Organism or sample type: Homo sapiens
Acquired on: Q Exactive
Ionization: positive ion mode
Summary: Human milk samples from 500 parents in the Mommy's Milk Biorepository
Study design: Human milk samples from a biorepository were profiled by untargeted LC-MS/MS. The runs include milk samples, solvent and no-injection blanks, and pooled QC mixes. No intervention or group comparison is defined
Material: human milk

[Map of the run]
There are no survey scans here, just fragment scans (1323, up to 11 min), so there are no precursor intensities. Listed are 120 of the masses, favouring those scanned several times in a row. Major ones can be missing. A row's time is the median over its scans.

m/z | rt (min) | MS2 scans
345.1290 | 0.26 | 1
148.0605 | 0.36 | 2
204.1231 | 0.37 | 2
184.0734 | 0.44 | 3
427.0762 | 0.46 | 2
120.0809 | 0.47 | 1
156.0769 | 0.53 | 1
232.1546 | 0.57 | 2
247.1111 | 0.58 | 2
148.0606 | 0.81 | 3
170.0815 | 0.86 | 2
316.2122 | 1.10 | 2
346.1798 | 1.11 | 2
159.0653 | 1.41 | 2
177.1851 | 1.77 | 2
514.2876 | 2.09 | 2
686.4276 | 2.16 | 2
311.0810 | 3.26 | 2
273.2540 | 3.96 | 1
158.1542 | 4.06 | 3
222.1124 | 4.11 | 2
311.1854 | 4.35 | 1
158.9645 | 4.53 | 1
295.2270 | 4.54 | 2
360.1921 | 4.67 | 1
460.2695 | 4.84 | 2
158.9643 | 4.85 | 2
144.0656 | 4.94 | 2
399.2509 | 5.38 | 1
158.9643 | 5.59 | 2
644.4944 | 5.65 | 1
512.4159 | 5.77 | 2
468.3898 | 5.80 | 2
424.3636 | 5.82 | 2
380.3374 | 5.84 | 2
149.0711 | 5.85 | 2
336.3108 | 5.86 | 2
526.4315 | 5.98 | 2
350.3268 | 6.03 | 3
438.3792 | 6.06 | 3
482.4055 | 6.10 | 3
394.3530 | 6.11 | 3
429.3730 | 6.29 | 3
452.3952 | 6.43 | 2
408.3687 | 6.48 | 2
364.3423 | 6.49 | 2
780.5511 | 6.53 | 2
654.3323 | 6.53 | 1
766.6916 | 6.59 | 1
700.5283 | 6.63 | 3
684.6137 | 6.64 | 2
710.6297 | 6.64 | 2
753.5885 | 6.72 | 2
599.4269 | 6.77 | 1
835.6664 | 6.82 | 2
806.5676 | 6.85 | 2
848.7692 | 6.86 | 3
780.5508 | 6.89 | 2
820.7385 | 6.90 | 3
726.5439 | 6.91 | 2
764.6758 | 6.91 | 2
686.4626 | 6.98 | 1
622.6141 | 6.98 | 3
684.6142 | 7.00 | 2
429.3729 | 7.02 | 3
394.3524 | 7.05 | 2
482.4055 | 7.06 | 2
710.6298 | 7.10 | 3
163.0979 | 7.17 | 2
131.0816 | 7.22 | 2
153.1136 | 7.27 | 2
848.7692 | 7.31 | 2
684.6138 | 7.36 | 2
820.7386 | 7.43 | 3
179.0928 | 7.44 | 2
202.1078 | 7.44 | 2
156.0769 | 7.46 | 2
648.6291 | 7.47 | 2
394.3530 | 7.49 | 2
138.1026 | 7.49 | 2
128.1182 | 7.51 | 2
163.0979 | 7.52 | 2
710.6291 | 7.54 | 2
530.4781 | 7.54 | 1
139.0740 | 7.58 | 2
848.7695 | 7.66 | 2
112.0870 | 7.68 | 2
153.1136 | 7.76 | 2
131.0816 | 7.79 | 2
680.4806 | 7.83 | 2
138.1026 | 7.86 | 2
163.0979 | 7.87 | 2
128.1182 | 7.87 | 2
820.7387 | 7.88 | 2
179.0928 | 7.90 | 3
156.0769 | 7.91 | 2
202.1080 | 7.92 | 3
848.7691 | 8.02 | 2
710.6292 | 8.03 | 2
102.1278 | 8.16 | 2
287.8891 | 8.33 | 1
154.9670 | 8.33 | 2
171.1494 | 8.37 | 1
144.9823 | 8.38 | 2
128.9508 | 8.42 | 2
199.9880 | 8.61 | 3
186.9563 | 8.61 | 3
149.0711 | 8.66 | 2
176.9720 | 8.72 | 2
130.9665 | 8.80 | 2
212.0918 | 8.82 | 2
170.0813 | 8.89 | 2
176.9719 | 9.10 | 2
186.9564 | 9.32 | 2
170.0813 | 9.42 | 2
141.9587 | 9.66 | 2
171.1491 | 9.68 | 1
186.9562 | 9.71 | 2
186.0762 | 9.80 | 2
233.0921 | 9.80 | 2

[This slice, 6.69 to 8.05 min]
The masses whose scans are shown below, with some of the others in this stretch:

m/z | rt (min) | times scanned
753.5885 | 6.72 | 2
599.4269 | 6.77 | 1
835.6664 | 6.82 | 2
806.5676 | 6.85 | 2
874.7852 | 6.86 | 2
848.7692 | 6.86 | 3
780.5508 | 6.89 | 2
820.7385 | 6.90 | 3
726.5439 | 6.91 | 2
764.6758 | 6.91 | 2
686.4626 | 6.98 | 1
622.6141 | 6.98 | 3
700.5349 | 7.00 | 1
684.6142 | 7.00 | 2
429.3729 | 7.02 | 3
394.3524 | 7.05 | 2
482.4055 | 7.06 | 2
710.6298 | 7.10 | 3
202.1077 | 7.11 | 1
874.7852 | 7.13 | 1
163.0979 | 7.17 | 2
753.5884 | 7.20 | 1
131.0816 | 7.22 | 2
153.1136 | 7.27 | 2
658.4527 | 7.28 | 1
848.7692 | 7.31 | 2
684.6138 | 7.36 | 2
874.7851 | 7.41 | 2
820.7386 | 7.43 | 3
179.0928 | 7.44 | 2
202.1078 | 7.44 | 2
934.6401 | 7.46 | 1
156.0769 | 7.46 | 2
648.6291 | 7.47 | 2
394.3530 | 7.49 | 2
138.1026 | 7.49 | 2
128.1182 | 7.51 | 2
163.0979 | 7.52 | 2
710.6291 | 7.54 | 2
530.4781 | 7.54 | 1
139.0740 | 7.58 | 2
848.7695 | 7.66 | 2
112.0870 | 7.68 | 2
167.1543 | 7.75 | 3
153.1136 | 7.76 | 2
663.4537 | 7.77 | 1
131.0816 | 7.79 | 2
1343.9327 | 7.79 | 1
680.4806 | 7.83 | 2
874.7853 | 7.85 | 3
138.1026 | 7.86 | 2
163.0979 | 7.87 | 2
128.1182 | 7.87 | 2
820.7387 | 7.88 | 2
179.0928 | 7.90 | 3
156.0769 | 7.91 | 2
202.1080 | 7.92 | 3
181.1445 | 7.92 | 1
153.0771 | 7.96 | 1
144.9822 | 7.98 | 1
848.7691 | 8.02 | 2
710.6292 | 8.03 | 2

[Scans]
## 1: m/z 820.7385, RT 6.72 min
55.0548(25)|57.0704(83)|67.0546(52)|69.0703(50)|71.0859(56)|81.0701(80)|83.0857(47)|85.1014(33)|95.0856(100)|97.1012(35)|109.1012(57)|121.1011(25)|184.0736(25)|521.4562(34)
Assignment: Tentative composition C51H98NO6+. Confidence 0.78.
Annotated peaks:
- 521.4562 C33H61O4+
- 121.1011 C9H13+
- 109.1012 C8H13+
- 97.1012 C7H13+
- 95.0856 C7H11+
- 85.1014 C6H13+
- 83.0857 C6H11+
- 81.0701 C6H9+
- 71.0859 C5H11+
- 69.0703 C5H9+
- 67.0546 C5H7+
- 57.0704 C4H9+
- 55.0548 C4H7+

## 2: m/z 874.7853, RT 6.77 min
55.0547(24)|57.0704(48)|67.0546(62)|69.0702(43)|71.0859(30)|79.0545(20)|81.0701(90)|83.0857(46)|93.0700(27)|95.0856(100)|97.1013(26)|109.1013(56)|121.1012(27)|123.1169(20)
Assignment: Tentative composition C55H104NO6+.
Annotated peaks:
- 123.1169 C9H15+
- 121.1012 C9H13+
- 109.1013 C8H13+
- 97.1013 C7H13+
- 95.0856 C7H11+
- 93.0700 C7H9+
- 83.0857 C6H11+
- 81.0701 C6H9+
- 79.0545 C6H7+
- 71.0859 C5H11+
- 69.0702 C5H9+
- 67.0546 C5H7+
- 57.0704 C4H9+
- 55.0547 C4H7+

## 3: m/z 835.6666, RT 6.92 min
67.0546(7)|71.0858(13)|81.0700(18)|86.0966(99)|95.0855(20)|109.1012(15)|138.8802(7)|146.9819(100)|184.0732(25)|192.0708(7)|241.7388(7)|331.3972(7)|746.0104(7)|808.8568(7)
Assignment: Tentative composition C47H93N2NaO6P+. Confidence 0.65.
Annotated peaks:
- 146.9819 C2H5NaO4P+
- 109.1012 C8H13+
- 95.0855 C7H11+
- 86.0966 C5H12N+
- 81.0700 C6H9+
- 71.0858 C5H11+
- 67.0546 C5H7+

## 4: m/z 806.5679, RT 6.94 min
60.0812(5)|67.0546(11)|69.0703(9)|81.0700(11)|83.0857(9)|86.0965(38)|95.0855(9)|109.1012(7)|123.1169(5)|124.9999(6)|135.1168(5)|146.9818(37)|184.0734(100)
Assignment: Tentative composition C44H82NNaO8P+. Confidence 0.84. Class: Glycerophospholipids. This scan alone may not settle the call.
Annotated peaks:
- 146.9818 C2H5NaO4P+
- 135.1168 C10H15+
- 123.1169 C9H15+
- 109.1012 C8H13+
- 95.0855 C7H11+
- 86.0965 C5H12N+
- 83.0857 C6H11+
- 81.0700 C6H9+
- 69.0703 C5H9+
- 67.0546 C5H7+
- 60.0812 C3H10N+

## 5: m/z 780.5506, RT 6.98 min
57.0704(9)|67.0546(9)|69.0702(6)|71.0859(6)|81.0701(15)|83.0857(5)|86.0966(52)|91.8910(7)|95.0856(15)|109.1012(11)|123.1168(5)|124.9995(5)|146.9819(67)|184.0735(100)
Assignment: Tentatively the lipid PC 36:5 (C44H78NO8P, [M+H]+). Confidence 0.67.
Annotated peaks:
- 184.0735 C5H15NO4P+
- 124.9995 C2H6O4P+
- 123.1168 C9H15+
- 109.1012 C8H13+
- 95.0856 C7H11+
- 86.0966 C5H12N+
- 83.0857 C6H11+
- 81.0701 C6H9+
- 71.0859 C5H11+
- 69.0702 C5H9+
- 67.0546 C5H7+
- 57.0704 C4H9+

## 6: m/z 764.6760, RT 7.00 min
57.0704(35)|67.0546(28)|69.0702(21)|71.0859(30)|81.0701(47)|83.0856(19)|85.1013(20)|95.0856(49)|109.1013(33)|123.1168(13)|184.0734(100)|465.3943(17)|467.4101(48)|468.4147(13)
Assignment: Small ions: 123.1168 C9H15+, 109.1013 C8H13+, 95.0856 C7H11+, 85.1013 C6H13+, 83.0856 C6H11+, 81.0701 C6H9+, 71.0859 C5H11+, 69.0702 C5H9+, 67.0546 C5H7+, 57.0704 C4H9+. No confident formula. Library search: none.

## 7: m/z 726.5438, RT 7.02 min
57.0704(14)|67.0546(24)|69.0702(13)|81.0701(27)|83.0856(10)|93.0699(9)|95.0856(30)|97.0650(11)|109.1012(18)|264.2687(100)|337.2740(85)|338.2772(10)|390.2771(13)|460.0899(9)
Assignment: Tentative composition C41H77NO7P+. Confidence 0.77. Class: Glycerophospholipids.
Annotated peaks:
- 390.2771 C20H41NO4P+
- 337.2740 C21H37O3+
- 264.2687 C18H34N+
- 109.1012 C8H13+
- 97.0650 C6H9O+
- 95.0856 C7H11+
- 93.0699 C7H9+
- 83.0856 C6H11+
- 81.0701 C6H9+
- 69.0702 C5H9+
- 67.0546 C5H7+
- 57.0704 C4H9+

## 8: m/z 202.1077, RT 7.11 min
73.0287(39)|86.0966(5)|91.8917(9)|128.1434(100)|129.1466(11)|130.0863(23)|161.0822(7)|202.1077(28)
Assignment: Ion formula C9H16NO4+; adduct and structure open. Some main peaks are unassigned, so the spectrum may be mixed.

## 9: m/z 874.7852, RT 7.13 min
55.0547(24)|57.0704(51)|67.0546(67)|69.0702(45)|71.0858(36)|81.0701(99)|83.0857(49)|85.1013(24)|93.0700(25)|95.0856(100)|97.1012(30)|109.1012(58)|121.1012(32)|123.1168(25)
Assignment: Tentative composition C55H104NO6+.
Annotated peaks:
- 123.1168 C9H15+
- 121.1012 C9H13+
- 109.1012 C8H13+
- 97.1012 C7H13+
- 95.0856 C7H11+
- 93.0700 C7H9+
- 85.1013 C6H13+
- 83.0857 C6H11+
- 81.0701 C6H9+
- 71.0858 C5H11+
- 69.0702 C5H9+
- 67.0546 C5H7+
- 57.0704 C4H9+
- 55.0547 C4H7+

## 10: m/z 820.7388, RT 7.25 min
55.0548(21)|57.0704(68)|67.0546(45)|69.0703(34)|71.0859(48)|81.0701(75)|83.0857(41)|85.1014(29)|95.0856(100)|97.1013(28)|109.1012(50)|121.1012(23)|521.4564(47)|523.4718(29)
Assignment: C51H98NO6+; most likely C51H94O6 as [M+NH4]+. No structure assigned. Confidence 0.78.
Annotated peaks:
- 523.4718 C33H63O4+
- 521.4564 C33H61O4+
- 121.1012 C9H13+
- 109.1012 C8H13+
- 97.1013 C7H13+
- 95.0856 C7H11+
- 85.1014 C6H13+
- 83.0857 C6H11+
- 81.0701 C6H9+
- 71.0859 C5H11+
- 69.0703 C5H9+
- 67.0546 C5H7+
- 57.0704 C4H9+
- 55.0548 C4H7+

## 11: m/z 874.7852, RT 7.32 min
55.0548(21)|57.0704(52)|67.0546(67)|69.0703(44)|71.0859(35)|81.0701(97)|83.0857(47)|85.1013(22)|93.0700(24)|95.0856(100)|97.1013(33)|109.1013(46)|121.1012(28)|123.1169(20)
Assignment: Tentative composition C55H104NO6+.
Annotated peaks:
- 123.1169 C9H15+
- 121.1012 C9H13+
- 109.1013 C8H13+
- 97.1013 C7H13+
- 95.0856 C7H11+
- 93.0700 C7H9+
- 85.1013 C6H13+
- 83.0857 C6H11+
- 81.0701 C6H9+
- 71.0859 C5H11+
- 69.0703 C5H9+
- 67.0546 C5H7+
- 57.0704 C4H9+
- 55.0548 C4H7+

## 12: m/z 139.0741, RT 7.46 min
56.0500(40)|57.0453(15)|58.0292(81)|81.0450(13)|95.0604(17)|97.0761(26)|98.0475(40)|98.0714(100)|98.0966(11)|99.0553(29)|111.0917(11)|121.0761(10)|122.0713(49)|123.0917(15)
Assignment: Small ions: 122.0713 C6H8N3+, 99.0553 C4H7N2O+, 98.0714 C4H8N3+, 97.0761 C5H9N2+, 95.0604 C5H7N2+, 81.0450 C4H5N2+. No confident formula. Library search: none.

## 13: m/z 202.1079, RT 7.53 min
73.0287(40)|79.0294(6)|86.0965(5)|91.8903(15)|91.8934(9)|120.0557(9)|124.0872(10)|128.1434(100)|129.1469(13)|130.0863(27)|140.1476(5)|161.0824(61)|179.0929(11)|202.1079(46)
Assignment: Ion formula C9H16NO4+; adduct and structure open. This scan alone may not settle the call.

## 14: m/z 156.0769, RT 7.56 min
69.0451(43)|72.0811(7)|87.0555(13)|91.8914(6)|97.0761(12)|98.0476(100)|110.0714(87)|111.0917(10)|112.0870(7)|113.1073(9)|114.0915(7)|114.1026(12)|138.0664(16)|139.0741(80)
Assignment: Likely histidine, NC(Cc1c[nH]cn1)C(=O)O (C6H9N3O2, [M+H]+). Confidence 0.76.
Ranked candidates for C6H9N3O2 [M+H]+:
- 0.76 histidine, NC(Cc1c[nH]cn1)C(=O)O
- 0.24 not listed
Annotated peaks:
- 139.0741 C6H9N3O+•
- 138.0664 C6H8N3O+ (loss of H2O)
- 112.0870 C5H10N3+ (loss of CO2)
- 110.0714 C5H8N3+ histidine immonium
- 97.0761 C5H9N2+ (loss of CHNO2)
- 87.0555 C3H7N2O+ (loss of C3H3NO)
- 72.0811 C4H10N+ (loss of C2N2O2)
- 69.0451 C3H5N2+ (loss of C3H5NO2)

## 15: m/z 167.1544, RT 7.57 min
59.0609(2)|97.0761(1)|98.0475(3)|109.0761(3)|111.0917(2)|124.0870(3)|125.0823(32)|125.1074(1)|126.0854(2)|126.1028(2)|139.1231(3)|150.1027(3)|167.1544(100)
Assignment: Tentative composition C10H19N2+. Another ion of the same compound would help confirm this.

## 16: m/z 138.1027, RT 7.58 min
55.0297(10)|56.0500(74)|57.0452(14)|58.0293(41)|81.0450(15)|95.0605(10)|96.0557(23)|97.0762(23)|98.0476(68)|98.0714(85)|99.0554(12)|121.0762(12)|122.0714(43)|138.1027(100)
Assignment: C7H12N3+; most likely C7H11N3 as [M+H]+. No structure assigned. Confidence 0.81.
Annotated peaks:
- 138.1027 precursor
- 122.0714 C6H8N3+ (loss of CH4)
- 121.0762 C7H9N2+ (loss of NH3)
- 98.0714 C4H8N3+ (loss of C3H4)
- 97.0762 C5H9N2+ (loss of C2H3N)
- 96.0557 C4H6N3+ (loss of C3H6)
- 95.0605 C5H7N2+ (loss of C2H5N)
- 81.0450 C4H5N2+ (loss of C3H7N)
- 57.0452 C2H5N2+ (loss of C5H7N)
- 56.0500 C3H6N+ (loss of C4H6N2)
- 55.0297 C2H3N2+ (loss of C5H9N)

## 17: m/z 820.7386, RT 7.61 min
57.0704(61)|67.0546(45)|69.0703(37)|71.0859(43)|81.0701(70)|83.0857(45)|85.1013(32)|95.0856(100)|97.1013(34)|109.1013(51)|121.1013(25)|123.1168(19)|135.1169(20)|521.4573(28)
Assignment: C51H98NO6+; most likely C51H94O6 as [M+NH4]+. No structure assigned. Confidence 0.78.
Annotated peaks:
- 521.4573 C33H61O4+
- 135.1169 C10H15+
- 123.1168 C9H15+
- 121.1013 C9H13+
- 109.1013 C8H13+
- 97.1013 C7H13+
- 95.0856 C7H11+
- 85.1013 C6H13+
- 83.0857 C6H11+
- 81.0701 C6H9+
- 71.0859 C5H11+
- 69.0703 C5H9+
- 67.0546 C5H7+
- 57.0704 C4H9+

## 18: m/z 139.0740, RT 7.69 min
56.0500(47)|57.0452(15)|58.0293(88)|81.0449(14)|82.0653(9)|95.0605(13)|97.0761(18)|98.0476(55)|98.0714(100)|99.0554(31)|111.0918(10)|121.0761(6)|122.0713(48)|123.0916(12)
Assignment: Small ions: 122.0713 C6H8N3+, 99.0554 C4H7N2O+, 98.0714 C4H8N3+, 97.0761 C5H9N2+, 95.0605 C5H7N2+, 82.0653 C5H8N+, 81.0449 C4H5N2+. No confident formula. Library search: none.

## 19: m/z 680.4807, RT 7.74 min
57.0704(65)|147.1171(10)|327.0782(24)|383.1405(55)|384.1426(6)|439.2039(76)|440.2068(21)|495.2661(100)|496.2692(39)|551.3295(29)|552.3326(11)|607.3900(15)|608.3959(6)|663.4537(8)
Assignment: Tentatively Tris(2,4-di-tert-butylphenyl)phosphate, CC(C)(C)c1ccc(OP(=O)(Oc2ccc(C(C)(C)C)cc2C(C)(C)C)Oc2ccc(C(C)(C)C)cc2C(C)(C)C)c(C(C)(C)C)c1 (C42H63O4P, [M+NH4]+). Confidence 0.54. Class: Organic phosphoric acids and derivatives.
Ranked candidates for C42H63O4P [M+NH4]+:
- 0.54 Tris(2,4-di-tert-butylphenyl)phosphate, CC(C)(C)c1ccc(OP(=O)(Oc2ccc(C(C)(C)C)cc2C(C)(C)C)Oc2ccc(C(C)(C)C)cc2C(C)(C)C)c(C(C)(C)C)c1
- 0.46 not listed
Annotated peaks:
- 663.4537 C42H64O4P+ (loss of NH3)
- 607.3900 C38H56O4P+ (loss of C4H11N)
- 551.3295 C34H48O4P+ (loss of C8H19N)
- 495.2661 C30H40O4P+ (loss of C12H27N)
- 439.2039 C26H32O4P+
- 383.1405 C22H24O4P+
- 327.0782 C18H16O4P+
- 147.1171 C11H15+
- 57.0704 C4H9+

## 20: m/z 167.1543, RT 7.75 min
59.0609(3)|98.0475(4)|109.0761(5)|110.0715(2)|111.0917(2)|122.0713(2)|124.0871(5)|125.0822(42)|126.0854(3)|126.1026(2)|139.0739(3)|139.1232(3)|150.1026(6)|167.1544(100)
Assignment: Tentative composition C10H19N2+. Another ion of the same compound would help confirm this.

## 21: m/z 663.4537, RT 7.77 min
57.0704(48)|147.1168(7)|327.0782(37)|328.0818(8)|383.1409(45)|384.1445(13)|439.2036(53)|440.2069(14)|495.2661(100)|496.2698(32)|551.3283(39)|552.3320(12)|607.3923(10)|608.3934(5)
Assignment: Elutes with scan 19, and together they fit one molecule, C42H63O4P, as [M+NH4]+ there and [M+H]+ here. [M+H]+ of C42H63O4P. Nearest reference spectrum Tris(2,4-di-tert-butylphenyl)phosphate, CC(C)(C)c1ccc(OP(=O)(Oc2ccc(C(C)(C)C)cc2C(C)(C)C)Oc2ccc(C(C)(C)C)cc2C(C)(C)C)c(C(C)(C)C)c1; the fit is partial, so an isomer is as likely. Belongs to Organic acids and derivatives / Organic phosphoric acids and derivatives.
Annotated peaks:
- 607.3923 C38H56O4P+ (loss of C4H8)
- 551.3283 C34H48O4P+ (loss of C8H16)
- 495.2661 C30H40O4P+ (loss of C12H24)
- 439.2036 C26H32O4P+
- 383.1409 C22H24O4P+
- 327.0782 C18H16O4P+

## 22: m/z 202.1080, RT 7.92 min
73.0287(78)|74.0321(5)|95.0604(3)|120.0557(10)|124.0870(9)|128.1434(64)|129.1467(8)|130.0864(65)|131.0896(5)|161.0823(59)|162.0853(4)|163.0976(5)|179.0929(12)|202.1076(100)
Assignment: Ion formula C9H16NO4+; adduct and structure open. This scan alone may not settle the call.

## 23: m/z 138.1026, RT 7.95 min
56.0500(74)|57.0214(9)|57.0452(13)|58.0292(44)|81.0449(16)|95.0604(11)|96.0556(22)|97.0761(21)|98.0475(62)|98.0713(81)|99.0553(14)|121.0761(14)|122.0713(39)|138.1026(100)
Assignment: C7H12N3+; most likely C7H11N3 as [M+H]+. No structure assigned. Confidence 0.81.
Annotated peaks:
- 138.1026 precursor
- 122.0713 C6H8N3+ (loss of CH4)
- 121.0761 C7H9N2+ (loss of NH3)
- 98.0713 C4H8N3+ (loss of C3H4)
- 97.0761 C5H9N2+ (loss of C2H3N)
- 96.0556 C4H6N3+ (loss of C3H6)
- 95.0604 C5H7N2+ (loss of C2H5N)
- 81.0449 C4H5N2+ (loss of C3H7N)
- 57.0452 C2H5N2+ (loss of C5H7N)
- 56.0500 C3H6N+ (loss of C4H6N2)

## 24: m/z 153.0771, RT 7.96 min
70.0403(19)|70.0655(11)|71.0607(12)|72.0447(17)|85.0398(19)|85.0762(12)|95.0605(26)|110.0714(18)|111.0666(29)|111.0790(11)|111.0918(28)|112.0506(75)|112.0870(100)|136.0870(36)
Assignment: Tentative composition C6H9N4O+. Confidence 0.85.
Annotated peaks:
- 112.0506 C4H6N3O+ (loss of C2H3N)
- 111.0666 C4H7N4+ (loss of C2H2O)
- 110.0714 C5H8N3+ (loss of HNCO)
- 95.0605 C5H7N2+ (loss of CH2N2O)
- 85.0762 C4H9N2+ (loss of C2N2O)
- 85.0398 C3H5N2O+ (loss of C3H4N2)
- 72.0447 C3H6NO+ (loss of C3H3N3)
- 71.0607 C3H7N2+ (loss of C3H2N2O)
- 70.0655 C4H8N+ (loss of C2HN3O)

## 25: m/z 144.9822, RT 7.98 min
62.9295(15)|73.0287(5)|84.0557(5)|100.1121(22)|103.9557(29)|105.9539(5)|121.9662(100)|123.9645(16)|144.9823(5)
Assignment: Likely inorganic or metal-containing ion. Confidence 0.80.

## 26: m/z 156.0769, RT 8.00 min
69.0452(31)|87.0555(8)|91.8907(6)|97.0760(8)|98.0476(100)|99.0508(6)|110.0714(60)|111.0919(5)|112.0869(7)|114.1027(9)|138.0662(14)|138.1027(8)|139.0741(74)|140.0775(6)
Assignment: Likely histidine, NC(Cc1c[nH]cn1)C(=O)O (C6H9N3O2, [M+H]+). Confidence 0.77.
Ranked candidates for C6H9N3O2 [M+H]+:
- 0.77 histidine, NC(Cc1c[nH]cn1)C(=O)O
- 0.23 not listed
Annotated peaks:
- 139.0741 C6H9N3O+•
- 138.0662 C6H8N3O+ (loss of H2O)
- 112.0869 C5H10N3+ (loss of CO2)
- 110.0714 C5H8N3+ histidine immonium
- 97.0760 C5H9N2+ (loss of CHNO2)
- 87.0555 C3H7N2O+ (loss of C3H3NO)
- 69.0452 C3H5N2+ (loss of C3H5NO2)

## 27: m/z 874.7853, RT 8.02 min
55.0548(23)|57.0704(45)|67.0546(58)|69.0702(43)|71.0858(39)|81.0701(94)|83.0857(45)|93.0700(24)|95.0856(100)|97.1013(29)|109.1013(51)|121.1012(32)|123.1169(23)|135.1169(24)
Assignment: Tentative composition C55H104NO6+.
Annotated peaks:
- 135.1169 C10H15+
- 123.1169 C9H15+
- 121.1012 C9H13+
- 109.1013 C8H13+
- 97.1013 C7H13+
- 95.0856 C7H11+
- 93.0700 C7H9+
- 83.0857 C6H11+
- 81.0701 C6H9+
- 71.0858 C5H11+
- 69.0702 C5H9+
- 67.0546 C5H7+
- 57.0704 C4H9+
- 55.0548 C4H7+

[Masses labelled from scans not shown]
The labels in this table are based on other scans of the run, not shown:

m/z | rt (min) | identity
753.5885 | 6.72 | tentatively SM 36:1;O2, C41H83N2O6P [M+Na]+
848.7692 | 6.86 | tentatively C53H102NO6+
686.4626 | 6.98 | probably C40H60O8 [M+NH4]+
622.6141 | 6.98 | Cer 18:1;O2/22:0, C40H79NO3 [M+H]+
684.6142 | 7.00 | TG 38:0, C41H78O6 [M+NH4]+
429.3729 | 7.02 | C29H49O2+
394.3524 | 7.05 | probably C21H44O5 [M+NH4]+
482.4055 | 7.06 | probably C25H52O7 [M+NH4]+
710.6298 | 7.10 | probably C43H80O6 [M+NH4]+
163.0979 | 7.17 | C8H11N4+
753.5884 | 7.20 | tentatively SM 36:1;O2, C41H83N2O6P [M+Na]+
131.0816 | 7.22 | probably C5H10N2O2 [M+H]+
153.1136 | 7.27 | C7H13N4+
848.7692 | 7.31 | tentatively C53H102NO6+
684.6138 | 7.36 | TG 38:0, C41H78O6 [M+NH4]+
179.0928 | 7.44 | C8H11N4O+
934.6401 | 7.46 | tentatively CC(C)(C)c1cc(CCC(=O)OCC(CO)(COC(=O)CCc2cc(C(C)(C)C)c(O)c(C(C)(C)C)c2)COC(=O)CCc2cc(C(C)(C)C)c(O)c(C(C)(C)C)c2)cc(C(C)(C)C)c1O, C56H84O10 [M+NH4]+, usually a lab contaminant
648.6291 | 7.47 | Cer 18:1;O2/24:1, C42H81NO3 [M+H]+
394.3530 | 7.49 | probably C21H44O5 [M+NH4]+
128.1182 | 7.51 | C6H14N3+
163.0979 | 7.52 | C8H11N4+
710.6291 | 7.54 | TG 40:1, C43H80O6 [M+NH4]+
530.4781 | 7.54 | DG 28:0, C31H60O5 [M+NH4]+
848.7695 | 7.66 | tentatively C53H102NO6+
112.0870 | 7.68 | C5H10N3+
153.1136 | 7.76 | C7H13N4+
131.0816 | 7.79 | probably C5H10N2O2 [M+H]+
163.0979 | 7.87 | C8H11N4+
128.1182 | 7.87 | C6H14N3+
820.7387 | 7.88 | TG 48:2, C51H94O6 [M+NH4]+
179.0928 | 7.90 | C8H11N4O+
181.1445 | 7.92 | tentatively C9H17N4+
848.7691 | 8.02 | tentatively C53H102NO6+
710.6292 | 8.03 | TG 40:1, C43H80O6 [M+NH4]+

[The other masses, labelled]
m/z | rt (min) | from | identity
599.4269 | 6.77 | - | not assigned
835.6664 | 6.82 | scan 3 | tentatively C47H93N2NaO6P+
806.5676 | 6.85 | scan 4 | tentatively C44H82NNaO8P+
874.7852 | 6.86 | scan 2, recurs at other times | tentatively C55H104NO6+ (perhaps background, or a peak's tail)
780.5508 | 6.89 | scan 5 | tentatively PC 36:5, C44H78NO8P [M+H]+
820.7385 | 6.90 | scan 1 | tentatively C51H98NO6+
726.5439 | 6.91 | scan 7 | tentatively C41H77NO7P+
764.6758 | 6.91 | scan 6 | not assigned
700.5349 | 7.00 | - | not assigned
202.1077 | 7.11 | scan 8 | probably C9H16NO4+ (the spectrum may be mixed)
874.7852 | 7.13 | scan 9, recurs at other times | tentatively C55H104NO6+ (perhaps background, or a peak's tail)
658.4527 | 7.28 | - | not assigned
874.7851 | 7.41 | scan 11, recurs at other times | tentatively C55H104NO6+ (perhaps background, or a peak's tail)
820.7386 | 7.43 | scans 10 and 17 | probably C51H94O6 [M+NH4]+
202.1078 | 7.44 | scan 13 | probably C9H16NO4+
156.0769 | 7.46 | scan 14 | likely histidine, C6H9N3O2 [M+H]+
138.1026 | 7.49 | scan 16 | probably C7H11N3 [M+H]+
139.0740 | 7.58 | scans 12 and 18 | not assigned
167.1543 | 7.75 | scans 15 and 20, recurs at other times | tentatively C10H19N2+ (perhaps background, or a peak's tail)
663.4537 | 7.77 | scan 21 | tentatively Tris(2,4-di-tert-butylphenyl)phosphate or an isomer, C42H63O4P [M+H]+, usually a lab contaminant
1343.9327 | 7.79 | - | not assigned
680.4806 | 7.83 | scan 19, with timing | probably [M+NH4]+ of the molecule that gives 663.4537 (tentatively Tris(2,4-di-tert-butylphenyl)phosphate or an isomer), usually a lab contaminant
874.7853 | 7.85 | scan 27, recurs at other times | tentatively C55H104NO6+ (perhaps background, or a peak's tail)
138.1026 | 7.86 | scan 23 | probably C7H11N3 [M+H]+
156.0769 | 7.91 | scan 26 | likely histidine, C6H9N3O2 [M+H]+
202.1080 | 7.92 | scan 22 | probably C9H16NO4+
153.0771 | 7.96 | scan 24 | tentatively C6H9N4O+
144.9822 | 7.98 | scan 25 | probably an inorganic or metal-containing ion

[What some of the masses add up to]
- At 7.77 min, 2 masses probably come from one molecule, tentatively Tris(2,4-di-tert-butylphenyl)phosphate or an isomer (C42H63O4P), usually a lab contaminant: 663.4537 [M+H]+ and 680.4806 [M+NH4]+.